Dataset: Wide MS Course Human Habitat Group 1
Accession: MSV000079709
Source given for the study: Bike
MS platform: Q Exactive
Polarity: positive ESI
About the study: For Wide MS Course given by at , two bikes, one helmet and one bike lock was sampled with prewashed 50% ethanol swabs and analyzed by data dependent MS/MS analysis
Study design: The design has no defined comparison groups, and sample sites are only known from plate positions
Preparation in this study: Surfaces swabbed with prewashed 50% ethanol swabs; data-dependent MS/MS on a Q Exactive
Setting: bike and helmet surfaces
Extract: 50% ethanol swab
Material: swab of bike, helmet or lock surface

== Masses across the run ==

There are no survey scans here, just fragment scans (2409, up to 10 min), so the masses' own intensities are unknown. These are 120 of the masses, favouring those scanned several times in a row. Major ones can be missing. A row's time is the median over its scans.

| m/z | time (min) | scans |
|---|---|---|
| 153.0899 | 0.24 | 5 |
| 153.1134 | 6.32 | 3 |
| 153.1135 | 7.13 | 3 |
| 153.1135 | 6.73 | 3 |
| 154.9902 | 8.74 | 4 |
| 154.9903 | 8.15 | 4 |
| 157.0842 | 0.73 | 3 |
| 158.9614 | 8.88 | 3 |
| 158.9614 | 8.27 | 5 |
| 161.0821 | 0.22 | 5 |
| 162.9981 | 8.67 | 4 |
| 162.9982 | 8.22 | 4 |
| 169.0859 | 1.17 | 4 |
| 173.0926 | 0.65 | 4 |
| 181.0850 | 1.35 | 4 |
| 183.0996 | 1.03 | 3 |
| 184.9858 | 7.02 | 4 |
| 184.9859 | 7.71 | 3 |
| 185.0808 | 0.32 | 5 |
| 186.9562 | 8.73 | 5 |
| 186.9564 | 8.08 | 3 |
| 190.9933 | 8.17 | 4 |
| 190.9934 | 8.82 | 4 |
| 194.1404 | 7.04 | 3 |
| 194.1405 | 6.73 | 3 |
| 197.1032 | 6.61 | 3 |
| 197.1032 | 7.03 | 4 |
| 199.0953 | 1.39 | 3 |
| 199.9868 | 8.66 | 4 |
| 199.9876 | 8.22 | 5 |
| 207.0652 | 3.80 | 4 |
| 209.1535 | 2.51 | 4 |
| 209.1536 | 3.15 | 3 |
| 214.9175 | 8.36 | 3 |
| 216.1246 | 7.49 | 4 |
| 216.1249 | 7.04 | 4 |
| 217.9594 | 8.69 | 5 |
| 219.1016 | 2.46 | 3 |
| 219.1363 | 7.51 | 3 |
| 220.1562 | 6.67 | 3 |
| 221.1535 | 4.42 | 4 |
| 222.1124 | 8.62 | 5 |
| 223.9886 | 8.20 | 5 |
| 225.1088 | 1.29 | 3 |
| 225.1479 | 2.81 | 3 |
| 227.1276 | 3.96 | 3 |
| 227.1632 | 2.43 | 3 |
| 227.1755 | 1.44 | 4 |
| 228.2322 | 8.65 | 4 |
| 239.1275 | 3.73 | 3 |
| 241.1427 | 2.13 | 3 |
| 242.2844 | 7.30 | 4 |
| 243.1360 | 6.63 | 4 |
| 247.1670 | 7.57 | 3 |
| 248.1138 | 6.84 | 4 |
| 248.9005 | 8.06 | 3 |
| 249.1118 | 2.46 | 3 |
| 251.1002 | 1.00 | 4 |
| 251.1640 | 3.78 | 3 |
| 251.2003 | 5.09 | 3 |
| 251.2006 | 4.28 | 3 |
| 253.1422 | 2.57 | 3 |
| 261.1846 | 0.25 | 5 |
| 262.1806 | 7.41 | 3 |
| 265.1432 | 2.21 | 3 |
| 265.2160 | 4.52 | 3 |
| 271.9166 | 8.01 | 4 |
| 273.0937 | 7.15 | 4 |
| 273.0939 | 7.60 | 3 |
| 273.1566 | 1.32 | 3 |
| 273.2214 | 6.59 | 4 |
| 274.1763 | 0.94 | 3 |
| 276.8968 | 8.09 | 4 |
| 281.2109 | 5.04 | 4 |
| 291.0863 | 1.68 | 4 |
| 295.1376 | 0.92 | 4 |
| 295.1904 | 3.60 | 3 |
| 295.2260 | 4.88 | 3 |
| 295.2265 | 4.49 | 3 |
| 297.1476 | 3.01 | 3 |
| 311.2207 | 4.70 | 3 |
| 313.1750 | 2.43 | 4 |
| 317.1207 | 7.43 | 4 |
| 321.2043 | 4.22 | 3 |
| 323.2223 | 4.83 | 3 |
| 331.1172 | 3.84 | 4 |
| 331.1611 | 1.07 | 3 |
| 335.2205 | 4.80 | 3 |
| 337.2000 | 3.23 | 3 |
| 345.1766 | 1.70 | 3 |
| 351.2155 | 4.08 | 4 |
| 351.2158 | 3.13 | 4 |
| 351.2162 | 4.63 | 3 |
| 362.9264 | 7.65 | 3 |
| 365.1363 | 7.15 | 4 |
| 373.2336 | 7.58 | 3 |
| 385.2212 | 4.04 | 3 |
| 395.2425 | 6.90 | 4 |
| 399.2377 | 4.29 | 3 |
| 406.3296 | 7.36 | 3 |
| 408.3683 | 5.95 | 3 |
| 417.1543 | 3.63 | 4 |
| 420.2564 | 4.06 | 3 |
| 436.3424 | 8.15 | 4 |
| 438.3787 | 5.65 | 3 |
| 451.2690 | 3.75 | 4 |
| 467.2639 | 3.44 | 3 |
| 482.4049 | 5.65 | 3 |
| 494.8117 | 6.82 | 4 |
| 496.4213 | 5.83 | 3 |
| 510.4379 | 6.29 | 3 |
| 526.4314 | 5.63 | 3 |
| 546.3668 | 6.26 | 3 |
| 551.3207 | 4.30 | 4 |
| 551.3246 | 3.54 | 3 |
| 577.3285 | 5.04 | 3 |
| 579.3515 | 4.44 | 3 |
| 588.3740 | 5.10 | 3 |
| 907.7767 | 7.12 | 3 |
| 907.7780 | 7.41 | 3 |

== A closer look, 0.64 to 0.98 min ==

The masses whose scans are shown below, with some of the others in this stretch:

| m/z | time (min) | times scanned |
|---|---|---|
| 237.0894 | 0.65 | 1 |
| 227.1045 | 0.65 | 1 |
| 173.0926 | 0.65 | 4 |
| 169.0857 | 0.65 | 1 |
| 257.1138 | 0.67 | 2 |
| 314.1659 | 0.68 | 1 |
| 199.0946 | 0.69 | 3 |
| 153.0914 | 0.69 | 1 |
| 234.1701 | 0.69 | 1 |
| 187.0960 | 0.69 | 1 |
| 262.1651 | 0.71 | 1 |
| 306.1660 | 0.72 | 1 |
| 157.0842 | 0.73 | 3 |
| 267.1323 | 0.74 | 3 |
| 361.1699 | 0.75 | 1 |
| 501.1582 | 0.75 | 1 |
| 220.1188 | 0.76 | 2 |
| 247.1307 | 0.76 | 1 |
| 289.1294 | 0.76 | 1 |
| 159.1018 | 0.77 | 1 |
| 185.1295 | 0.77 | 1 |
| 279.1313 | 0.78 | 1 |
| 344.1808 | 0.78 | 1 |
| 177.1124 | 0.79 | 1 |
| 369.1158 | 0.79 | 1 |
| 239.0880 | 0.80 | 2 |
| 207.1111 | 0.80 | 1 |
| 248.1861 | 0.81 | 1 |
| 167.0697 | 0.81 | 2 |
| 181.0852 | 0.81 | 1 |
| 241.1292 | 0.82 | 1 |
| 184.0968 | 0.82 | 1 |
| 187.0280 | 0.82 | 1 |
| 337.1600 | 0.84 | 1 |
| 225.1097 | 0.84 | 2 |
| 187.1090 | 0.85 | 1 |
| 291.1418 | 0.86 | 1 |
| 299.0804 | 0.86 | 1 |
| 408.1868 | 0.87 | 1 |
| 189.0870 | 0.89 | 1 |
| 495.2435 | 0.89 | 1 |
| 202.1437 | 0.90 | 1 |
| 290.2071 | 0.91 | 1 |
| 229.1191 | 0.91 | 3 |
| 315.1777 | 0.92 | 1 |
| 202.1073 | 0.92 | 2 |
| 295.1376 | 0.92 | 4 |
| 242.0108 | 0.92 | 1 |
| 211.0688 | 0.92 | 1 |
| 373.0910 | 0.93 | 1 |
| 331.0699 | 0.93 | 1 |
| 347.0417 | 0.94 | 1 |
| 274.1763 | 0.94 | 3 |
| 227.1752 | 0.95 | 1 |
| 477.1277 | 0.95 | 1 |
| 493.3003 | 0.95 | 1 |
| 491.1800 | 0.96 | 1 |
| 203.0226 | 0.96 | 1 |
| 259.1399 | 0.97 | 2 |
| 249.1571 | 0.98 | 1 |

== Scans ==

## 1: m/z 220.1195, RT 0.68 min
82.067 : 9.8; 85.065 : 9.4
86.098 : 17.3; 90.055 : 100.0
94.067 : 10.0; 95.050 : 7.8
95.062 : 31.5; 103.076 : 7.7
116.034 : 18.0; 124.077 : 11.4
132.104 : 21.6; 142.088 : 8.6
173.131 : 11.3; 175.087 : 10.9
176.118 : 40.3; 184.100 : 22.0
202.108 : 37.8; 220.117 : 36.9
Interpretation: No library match. Formula: undetermined. Mass differences fit 2 H2O to 184.100. By mass alone: 116.034 C4H6NO3+, 103.076 C5H11O2+, 90.055 C3H8NO2+, 85.065 C5H9O+.

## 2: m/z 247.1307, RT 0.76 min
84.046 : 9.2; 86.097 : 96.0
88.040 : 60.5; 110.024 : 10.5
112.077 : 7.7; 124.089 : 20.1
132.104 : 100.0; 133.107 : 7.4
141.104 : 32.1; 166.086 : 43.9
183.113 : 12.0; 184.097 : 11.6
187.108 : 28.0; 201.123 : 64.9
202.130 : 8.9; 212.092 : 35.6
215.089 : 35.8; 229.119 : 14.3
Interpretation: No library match. Formula: undetermined. By mass alone: 88.040 C3H6NO2+, 86.097 C5H12N+. Often a marker: 86.097 (leucine or isoleucine immonium); isomers are possible.

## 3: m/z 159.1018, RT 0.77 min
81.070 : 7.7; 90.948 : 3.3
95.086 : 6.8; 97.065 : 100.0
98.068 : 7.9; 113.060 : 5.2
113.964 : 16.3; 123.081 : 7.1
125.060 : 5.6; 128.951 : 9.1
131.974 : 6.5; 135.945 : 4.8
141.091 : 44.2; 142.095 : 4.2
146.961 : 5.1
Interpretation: C8H15O3+; most likely C8H14O3 as [M+H]+. No structure assigned. Estimated probability 0.96.
Peak formulas, by exact mass: m/z 141.091 C8H13O2+ loss of H2O | m/z 125.060 C7H9O2+ | m/z 113.060 C6H9O2+ loss of C2H6O | m/z 97.065 C6H9O+ loss of C2H6O2 | m/z 95.086 C7H11+ loss of CH2O2 + H2O | m/z 81.070 C6H9+ loss of C2H6O3

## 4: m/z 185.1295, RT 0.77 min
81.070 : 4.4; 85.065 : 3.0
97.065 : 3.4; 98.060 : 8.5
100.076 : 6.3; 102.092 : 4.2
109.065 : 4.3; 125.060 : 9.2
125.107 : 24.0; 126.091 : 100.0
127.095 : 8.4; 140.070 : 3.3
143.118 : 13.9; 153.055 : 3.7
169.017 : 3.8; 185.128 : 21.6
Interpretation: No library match. Formula: undetermined. By mass alone: 143.118 C7H15N2O+, 126.091 C7H12NO+, 125.060 C7H9O2+, 100.076 C5H10NO+, 98.060 C5H8NO+.

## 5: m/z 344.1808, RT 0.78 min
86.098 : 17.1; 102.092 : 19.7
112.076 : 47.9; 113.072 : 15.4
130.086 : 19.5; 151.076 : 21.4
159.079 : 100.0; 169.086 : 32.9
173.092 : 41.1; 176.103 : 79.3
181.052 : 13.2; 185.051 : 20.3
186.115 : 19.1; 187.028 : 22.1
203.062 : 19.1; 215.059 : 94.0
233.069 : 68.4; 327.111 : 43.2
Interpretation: Best ion formula, uncertain: C15H26N3O6+. The call may need more than this one scan. Estimated probability 0.58.
Peak formulas, by exact mass: m/z 233.069 C12H11NO4+• | m/z 215.059 C12H9NO3+• | m/z 186.115 C12H14N2+• | m/z 181.052 C12H7NO+• | m/z 176.103 C6H14N3O3+ | m/z 173.092 C7H13N2O3+ | m/z 169.086 C9H13O3+ | m/z 159.079 C9H9N3+• | m/z 151.076 C9H11O2+ | m/z 130.086 C6H12NO2+ | m/z 112.076 C6H10NO+ | m/z 102.092 C5H12NO+

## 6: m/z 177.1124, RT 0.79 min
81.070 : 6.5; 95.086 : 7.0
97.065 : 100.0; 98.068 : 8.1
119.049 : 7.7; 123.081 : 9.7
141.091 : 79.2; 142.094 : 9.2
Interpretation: C8H17O4+; most likely C8H16O4 as [M+H]+. No structure assigned. Estimated probability 0.97.
Peak formulas, by exact mass: m/z 141.091 C8H13O2+ loss of 2 H2O | m/z 97.065 C6H9O+ | m/z 95.086 C7H11+ | m/z 81.070 C6H9+
Structure candidates for C8H16O4 [M+H]+, most likely first: CC(O)C1(O)CCC(O)OC1C (in silico), p=18% | 2,3-Dihydropyrenophorolic acid, CC(O)CCC(O)CCC(=O)O, p=4% | something else, p=78%

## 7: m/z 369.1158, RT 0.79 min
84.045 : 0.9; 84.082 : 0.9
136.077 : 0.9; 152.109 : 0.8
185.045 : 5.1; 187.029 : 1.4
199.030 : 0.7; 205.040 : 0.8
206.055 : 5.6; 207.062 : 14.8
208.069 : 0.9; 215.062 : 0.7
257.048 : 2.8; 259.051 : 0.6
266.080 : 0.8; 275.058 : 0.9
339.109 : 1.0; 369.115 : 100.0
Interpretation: C15H22NaO9+; most likely C15H22O9 as [M+Na]+. No structure assigned. Estimated probability 0.90.
Peak formulas, by exact mass: m/z 369.115 C15H22NaO9+ precursor | m/z 207.062 C9H12NaO4+ | m/z 206.055 C9H11NaO4+• | m/z 185.045 C8H9O5+

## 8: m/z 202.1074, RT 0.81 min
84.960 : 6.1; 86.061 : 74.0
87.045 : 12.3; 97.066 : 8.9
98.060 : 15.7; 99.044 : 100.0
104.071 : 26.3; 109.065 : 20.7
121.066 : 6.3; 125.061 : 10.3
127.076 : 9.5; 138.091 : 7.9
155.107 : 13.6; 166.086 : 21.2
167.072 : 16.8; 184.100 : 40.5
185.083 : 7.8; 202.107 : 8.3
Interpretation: Tentatively 4-(4-oxopentanoylamino)butanoic acid, CC(=O)CCC(=O)NCCCC(=O)O (C9H15NO4, [M+H]+). Estimated probability 0.62.
Peak formulas, by exact mass: m/z 202.107 C9H16NO4+ precursor | m/z 166.086 C9H12NO2+ loss of 2 H2O | m/z 138.091 C8H12NO+ loss of CH2O2 + H2O | m/z 127.076 C7H11O2+ loss of C2H5NO2 | m/z 109.065 C7H9O+ loss of C2H7NO3 | m/z 104.071 C4H10NO2+ loss of C5H6O2 | m/z 99.044 C5H7O2+ | m/z 98.060 C5H8NO+ | m/z 87.045 C4H7O2+ | m/z 86.061 C4H8NO+
Structure candidates for C9H15NO4 [M+H]+, most likely first: 4-(4-oxopentanoylamino)butanoic acid, CC(=O)CCC(=O)NCCCC(=O)O, p=62% | something else, p=38%

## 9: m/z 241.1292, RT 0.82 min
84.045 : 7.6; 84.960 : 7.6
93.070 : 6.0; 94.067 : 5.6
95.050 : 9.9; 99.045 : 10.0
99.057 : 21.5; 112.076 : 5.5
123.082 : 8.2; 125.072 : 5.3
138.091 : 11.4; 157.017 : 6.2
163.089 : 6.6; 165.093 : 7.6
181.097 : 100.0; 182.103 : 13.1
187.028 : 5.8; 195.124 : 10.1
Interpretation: C10H17N4O3+; most likely C10H16N4O3 as [M+H]+. No structure assigned. Estimated probability 0.79.
Peak formulas, by exact mass: m/z 195.124 C9H15N4O+ loss of CH2O2 | m/z 181.097 C9H13N2O2+ loss of CH4N2O | m/z 138.091 C8H12NO+ | m/z 112.076 C6H10NO+ | m/z 99.045 C5H7O2+ | m/z 95.050 C6H7O+ | m/z 93.070 C7H9+ | m/z 84.045 C4H6NO+

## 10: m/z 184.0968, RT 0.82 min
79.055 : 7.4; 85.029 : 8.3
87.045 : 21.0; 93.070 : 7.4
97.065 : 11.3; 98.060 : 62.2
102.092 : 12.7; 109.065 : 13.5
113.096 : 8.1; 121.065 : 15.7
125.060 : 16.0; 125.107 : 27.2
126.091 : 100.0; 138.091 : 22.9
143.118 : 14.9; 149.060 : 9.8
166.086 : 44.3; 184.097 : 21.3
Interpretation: Ion formula C9H14NO3+; adduct and structure open. Estimated probability 0.99.
Peak formulas, by exact mass: m/z 184.097 C9H14NO3+ precursor | m/z 166.086 C9H12NO2+ loss of H2O | m/z 149.060 C9H9O2+ loss of H2O + NH3 | m/z 138.091 C8H12NO+ loss of CH2O2 | m/z 126.091 C7H12NO+ loss of C2H2O2 | m/z 125.060 C7H9O2+ loss of C2H5NO | m/z 121.065 C8H9O+ loss of CH5NO2 | m/z 113.096 C7H13O+ loss of C2HNO2 | m/z 109.065 C7H9O+ loss of C2H5NO2 | m/z 102.092 C5H12NO+ loss of C4H2O2 | m/z 98.060 C5H8NO+ loss of C4H6O2 | m/z 97.065 C6H9O+ loss of C3H5NO2 | m/z 93.070 C7H9+ loss of C2H5NO3 | m/z 87.045 C4H7O2+ loss of C5H7NO | m/z 85.029 C4H5O2+ loss of C5H9NO | m/z 79.055 C6H7+

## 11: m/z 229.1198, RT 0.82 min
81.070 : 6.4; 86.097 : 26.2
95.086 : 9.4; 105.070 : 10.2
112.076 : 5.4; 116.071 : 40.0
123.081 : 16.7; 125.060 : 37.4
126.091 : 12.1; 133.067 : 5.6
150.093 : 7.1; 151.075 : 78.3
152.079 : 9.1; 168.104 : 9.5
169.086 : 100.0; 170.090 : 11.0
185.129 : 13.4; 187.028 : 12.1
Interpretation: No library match. Formula: undetermined. By mass alone: 126.091 C7H12NO+, 125.060 C7H9O2+, 116.071 C5H10NO2+, 112.076 C6H10NO+, 105.070 C8H9+, 95.086 C7H11+, 86.097 C5H12N+, 81.070 C6H9+. Often a marker: 86.097 (leucine or isoleucine immonium); isomers are possible.

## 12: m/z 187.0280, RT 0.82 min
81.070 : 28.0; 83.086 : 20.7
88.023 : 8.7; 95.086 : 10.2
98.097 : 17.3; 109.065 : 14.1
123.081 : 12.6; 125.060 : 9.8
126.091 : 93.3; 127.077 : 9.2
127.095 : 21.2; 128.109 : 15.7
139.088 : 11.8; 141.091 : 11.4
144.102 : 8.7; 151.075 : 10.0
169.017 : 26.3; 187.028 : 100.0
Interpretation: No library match. Formula: undetermined. Mass differences fit H2O to 169.017. By mass alone: 125.060 C7H9O2+.

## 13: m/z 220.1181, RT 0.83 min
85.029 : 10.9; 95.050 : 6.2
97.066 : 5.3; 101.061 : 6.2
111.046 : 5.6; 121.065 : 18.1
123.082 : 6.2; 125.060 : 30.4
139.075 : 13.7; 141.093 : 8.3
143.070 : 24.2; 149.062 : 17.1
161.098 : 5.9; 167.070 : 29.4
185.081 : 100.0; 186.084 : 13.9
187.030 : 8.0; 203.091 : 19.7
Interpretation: C9H18NO5+; most likely C9H14O5 as [M+NH4]+. No structure assigned. Estimated probability 0.97.
Peak formulas, by exact mass: m/z 203.091 C9H15O5+ loss of NH3 | m/z 185.081 C9H13O4+ loss of H2O + NH3 | m/z 167.070 C9H11O3+ loss of 2 H2O + NH3 | m/z 143.070 C7H11O3+ loss of C2H7NO2 | m/z 139.075 C8H11O2+ | m/z 125.060 C7H9O2+ | m/z 121.065 C8H9O+ | m/z 85.029 C4H5O2+
Structure candidates for C9H14O5 [M+NH4]+, most likely first: 3-hydroxy-4-(6-oxooxan-2-yl)butanoic acid, O=C(O)CC(O)CC1CCCC(=O)O1, p=4% | 4-oxononanedioic acid, O=C(O)CCCCC(=O)CCC(=O)O, p=4% | O=C(O)CCC1CCC(CC(=O)O)O1 (in silico), p=3% | something else, p=89%

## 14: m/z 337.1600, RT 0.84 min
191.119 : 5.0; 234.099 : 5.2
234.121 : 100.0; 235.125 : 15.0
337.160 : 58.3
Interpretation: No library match. Formula candidates: C13H25N2O8+ 0.19.

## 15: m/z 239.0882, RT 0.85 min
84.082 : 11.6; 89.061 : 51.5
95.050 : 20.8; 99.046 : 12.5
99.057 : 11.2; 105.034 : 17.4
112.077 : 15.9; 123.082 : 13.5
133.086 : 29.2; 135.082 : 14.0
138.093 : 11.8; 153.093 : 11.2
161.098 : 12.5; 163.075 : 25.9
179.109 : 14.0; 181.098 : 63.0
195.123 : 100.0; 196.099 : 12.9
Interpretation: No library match. Formula: undetermined. By mass alone: 133.086 C6H13O3+, 95.050 C6H7O+. Often a marker: 133.086 (polyethylene glycol unit); isomers are possible.

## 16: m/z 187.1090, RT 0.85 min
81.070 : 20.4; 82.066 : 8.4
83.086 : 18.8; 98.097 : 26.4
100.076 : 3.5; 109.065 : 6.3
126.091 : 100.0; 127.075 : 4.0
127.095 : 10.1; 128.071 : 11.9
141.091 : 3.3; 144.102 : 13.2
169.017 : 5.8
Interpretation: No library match. Formula: undetermined. By mass alone: 144.102 C7H14NO2+, 128.071 C6H10NO2+, 126.091 C7H12NO+, 109.065 C7H9O+, 98.097 C6H12N+, 83.086 C6H11+, 82.066 C5H8N+, 81.070 C6H9+.

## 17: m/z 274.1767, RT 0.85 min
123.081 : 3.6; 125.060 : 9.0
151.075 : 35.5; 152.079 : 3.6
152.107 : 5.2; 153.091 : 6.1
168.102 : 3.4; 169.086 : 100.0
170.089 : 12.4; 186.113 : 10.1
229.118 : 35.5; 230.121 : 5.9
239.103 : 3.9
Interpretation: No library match. Formula: undetermined. Mass differences fit C2H7N to 229.118. By mass alone: 152.107 C9H14NO+, 125.060 C7H9O2+.

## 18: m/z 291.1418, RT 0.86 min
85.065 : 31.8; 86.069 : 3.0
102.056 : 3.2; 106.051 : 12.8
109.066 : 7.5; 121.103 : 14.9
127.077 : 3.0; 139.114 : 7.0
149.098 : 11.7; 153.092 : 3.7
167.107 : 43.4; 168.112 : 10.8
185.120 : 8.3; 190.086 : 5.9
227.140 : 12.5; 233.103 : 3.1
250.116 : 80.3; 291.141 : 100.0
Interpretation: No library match. Formula: undetermined. By mass alone: 106.051 C3H8NO3+, 85.065 C5H9O+.

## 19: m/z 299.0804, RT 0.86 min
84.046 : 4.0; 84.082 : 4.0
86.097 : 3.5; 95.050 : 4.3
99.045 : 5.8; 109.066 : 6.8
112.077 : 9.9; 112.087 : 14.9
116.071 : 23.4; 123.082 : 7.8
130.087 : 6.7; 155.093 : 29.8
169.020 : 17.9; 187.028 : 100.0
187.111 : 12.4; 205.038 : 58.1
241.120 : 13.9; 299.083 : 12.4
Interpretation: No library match. Formula: undetermined. By mass alone: 155.093 C6H11N4O+, 116.071 C5H10NO2+, 112.087 C5H10N3+.

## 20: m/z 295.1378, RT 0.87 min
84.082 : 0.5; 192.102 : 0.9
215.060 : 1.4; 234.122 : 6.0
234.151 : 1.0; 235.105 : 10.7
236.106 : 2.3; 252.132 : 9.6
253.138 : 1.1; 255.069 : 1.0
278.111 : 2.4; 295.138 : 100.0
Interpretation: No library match. Formula candidates: C11H20N4NaO4+ 0.12. Mass differences fit NH3 to 278.111, HNCO to 252.132.

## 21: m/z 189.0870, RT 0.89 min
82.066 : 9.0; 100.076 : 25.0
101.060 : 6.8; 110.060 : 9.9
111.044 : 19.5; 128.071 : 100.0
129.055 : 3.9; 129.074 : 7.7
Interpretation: Tentatively 6-(carbamoylamino)-6-oxohexanoic acid, NC(=O)NC(=O)CCCCC(=O)O (C7H12N2O4, [M+H]+). Estimated probability 0.67.
Peak formulas, by exact mass: m/z 128.071 C6H10NO2+ loss of CH3NO2 | m/z 111.044 C6H7O2+ loss of CH6N2O2 | m/z 110.060 C6H8NO+ loss of CH5NO3 | m/z 101.060 C5H9O2+ loss of C2H4N2O2 | m/z 100.076 C5H10NO+ loss of C2H3NO3 | m/z 82.066 C5H8N+
Structure candidates for C7H12N2O4 [M+H]+, most likely first: 6-(carbamoylamino)-6-oxohexanoic acid, NC(=O)NC(=O)CCCCC(=O)O, p=67% | something else, p=33%

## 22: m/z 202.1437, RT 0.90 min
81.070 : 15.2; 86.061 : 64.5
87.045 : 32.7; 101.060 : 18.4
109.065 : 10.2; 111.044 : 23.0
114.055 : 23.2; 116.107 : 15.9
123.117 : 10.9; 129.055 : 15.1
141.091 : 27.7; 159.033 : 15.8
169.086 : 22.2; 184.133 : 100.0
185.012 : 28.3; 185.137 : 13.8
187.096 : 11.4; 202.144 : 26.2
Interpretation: C10H20NO3+; most likely C10H19NO3 as [M+H]+. No structure assigned. Estimated probability 0.88.
Peak formulas, by exact mass: m/z 202.144 C10H20NO3+ precursor | m/z 184.133 C10H18NO2+ loss of H2O | m/z 141.091 C8H13O2+ loss of C2H7NO | m/z 129.055 C6H9O3+ loss of C4H11N | m/z 123.117 C9H15+ loss of CH5NO3 | m/z 116.107 C6H14NO+ loss of C4H6O2 | m/z 114.055 C5H8NO2+ loss of C5H12O | m/z 111.044 C6H7O2+ | m/z 109.065 C7H9O+ | m/z 101.060 C5H9O2+ | m/z 87.045 C4H7O2+ | m/z 86.061 C4H8NO+ | m/z 81.070 C6H9+

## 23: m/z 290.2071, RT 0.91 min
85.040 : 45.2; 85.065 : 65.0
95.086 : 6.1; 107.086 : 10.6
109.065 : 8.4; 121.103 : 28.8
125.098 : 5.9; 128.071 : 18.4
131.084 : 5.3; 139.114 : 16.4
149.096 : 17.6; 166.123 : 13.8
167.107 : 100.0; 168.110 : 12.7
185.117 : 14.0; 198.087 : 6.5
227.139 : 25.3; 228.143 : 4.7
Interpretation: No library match. Formula candidates: C13H28N3O4+ 0.46. By mass alone: 128.071 C6H10NO2+, 95.086 C7H11+, 85.065 C5H9O+, 85.040 C3H5N2O+.

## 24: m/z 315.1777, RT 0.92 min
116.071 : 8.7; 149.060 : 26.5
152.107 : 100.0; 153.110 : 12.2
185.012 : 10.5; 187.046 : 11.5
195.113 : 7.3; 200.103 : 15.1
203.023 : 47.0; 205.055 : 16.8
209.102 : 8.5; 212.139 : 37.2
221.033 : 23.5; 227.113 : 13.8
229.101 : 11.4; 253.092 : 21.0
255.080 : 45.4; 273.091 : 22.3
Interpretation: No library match. Formula: undetermined. By mass alone: 152.107 C9H14NO+, 116.071 C5H10NO2+.

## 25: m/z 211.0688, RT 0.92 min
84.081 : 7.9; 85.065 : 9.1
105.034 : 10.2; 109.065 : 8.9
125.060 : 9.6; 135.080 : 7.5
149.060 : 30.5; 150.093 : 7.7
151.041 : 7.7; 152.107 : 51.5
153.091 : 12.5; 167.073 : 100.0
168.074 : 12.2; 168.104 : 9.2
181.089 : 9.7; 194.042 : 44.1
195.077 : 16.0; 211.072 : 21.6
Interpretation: Appears at about the same time as scan 21, and the two masses fit one molecule, C7H12N2O4, as [M+H]+ there and [M+Na]+ here. So this ion is probably C7H12N2NaO4+.

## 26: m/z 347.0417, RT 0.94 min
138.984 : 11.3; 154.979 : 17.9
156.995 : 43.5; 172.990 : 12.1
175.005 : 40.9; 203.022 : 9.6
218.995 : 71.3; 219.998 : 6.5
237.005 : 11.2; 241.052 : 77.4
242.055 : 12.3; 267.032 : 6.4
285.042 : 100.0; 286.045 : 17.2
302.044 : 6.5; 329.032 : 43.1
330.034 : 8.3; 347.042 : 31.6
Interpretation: Likely metal adduct ion. Estimated probability 0.59.

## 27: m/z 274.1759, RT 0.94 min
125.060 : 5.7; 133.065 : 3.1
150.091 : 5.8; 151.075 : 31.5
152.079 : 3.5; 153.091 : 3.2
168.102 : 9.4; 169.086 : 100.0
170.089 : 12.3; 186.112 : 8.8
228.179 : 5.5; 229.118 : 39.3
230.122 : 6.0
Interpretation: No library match. Formula candidates: C12H24N3O4+ 0.41. Mass differences fit C2H7N to 229.118. By mass alone: 150.091 C9H12NO+, 125.060 C7H9O2+.

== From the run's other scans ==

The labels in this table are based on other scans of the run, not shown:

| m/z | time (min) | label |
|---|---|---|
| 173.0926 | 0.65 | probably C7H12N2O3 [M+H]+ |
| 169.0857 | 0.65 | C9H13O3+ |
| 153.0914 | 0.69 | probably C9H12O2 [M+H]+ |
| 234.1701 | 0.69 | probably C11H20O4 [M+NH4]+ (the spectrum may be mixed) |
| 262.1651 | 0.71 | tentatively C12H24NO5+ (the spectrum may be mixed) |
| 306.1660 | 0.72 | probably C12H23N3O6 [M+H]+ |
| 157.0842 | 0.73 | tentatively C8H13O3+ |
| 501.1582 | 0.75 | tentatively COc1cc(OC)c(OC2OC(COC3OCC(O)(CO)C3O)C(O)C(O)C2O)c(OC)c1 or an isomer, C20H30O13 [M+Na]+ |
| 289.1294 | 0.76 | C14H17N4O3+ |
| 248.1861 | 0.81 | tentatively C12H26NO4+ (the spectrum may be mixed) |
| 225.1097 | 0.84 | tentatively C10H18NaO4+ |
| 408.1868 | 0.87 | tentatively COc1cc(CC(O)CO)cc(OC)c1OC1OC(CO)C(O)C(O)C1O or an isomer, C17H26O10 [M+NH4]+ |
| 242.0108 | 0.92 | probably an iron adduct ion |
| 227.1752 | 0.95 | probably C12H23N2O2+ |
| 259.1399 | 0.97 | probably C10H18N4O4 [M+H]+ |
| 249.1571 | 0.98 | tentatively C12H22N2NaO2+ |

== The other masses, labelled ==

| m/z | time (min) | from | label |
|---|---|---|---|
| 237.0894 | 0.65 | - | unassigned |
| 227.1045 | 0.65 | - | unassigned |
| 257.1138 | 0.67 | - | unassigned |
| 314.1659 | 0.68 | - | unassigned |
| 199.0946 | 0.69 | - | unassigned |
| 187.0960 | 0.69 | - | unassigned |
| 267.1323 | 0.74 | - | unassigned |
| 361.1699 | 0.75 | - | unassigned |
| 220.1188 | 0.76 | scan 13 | probably C9H14O5 [M+NH4]+ |
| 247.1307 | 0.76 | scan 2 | unassigned |
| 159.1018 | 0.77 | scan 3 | probably C8H14O3 [M+H]+ |
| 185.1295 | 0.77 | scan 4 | unassigned |
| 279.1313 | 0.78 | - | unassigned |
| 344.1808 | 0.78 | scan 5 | tentatively C15H26N3O6+ |
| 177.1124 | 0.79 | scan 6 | probably C8H16O4 [M+H]+ |
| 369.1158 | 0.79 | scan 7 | probably C15H22O9 [M+Na]+ |
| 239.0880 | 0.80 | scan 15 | unassigned |
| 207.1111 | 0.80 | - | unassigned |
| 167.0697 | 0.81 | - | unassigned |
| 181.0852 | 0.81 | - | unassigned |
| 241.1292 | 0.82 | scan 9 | probably C10H16N4O3 [M+H]+ |
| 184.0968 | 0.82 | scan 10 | C9H14NO3+ |
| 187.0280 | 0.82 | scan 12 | unassigned |
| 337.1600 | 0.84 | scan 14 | unassigned |
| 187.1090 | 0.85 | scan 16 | unassigned |
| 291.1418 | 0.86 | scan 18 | unassigned |
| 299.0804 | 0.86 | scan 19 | unassigned |
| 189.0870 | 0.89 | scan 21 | tentatively 6-(carbamoylamino)-6-oxohexanoic acid, C7H12N2O4 [M+H]+ |
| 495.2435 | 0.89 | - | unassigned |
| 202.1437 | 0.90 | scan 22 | probably C10H19NO3 [M+H]+ |
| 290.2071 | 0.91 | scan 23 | unassigned |
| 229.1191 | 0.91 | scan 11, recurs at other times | unassigned (perhaps background, or a peak's tail) |
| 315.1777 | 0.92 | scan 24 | unassigned |
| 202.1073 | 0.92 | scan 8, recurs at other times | tentatively 4-(4-oxopentanoylamino)butanoic acid, C9H15NO4 [M+H]+ (perhaps background, or a peak's tail) |
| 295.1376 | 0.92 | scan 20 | unassigned |
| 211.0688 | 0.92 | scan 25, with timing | probably [M+Na]+ of the molecule that gives 189.0870 (tentatively 6-(carbamoylamino)-6-oxohexanoic acid) |
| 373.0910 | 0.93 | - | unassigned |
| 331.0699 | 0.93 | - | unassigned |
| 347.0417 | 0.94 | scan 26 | probably a metal adduct ion |
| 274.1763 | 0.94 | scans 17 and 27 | unassigned |
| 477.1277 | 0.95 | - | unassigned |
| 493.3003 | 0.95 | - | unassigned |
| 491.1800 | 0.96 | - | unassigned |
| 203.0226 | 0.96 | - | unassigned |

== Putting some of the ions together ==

- At 0.89 min, 2 masses probably come from one molecule, tentatively 6-(carbamoylamino)-6-oxohexanoic acid (C7H12N2O4): 189.0870 [M+H]+ and 211.0688 [M+Na]+.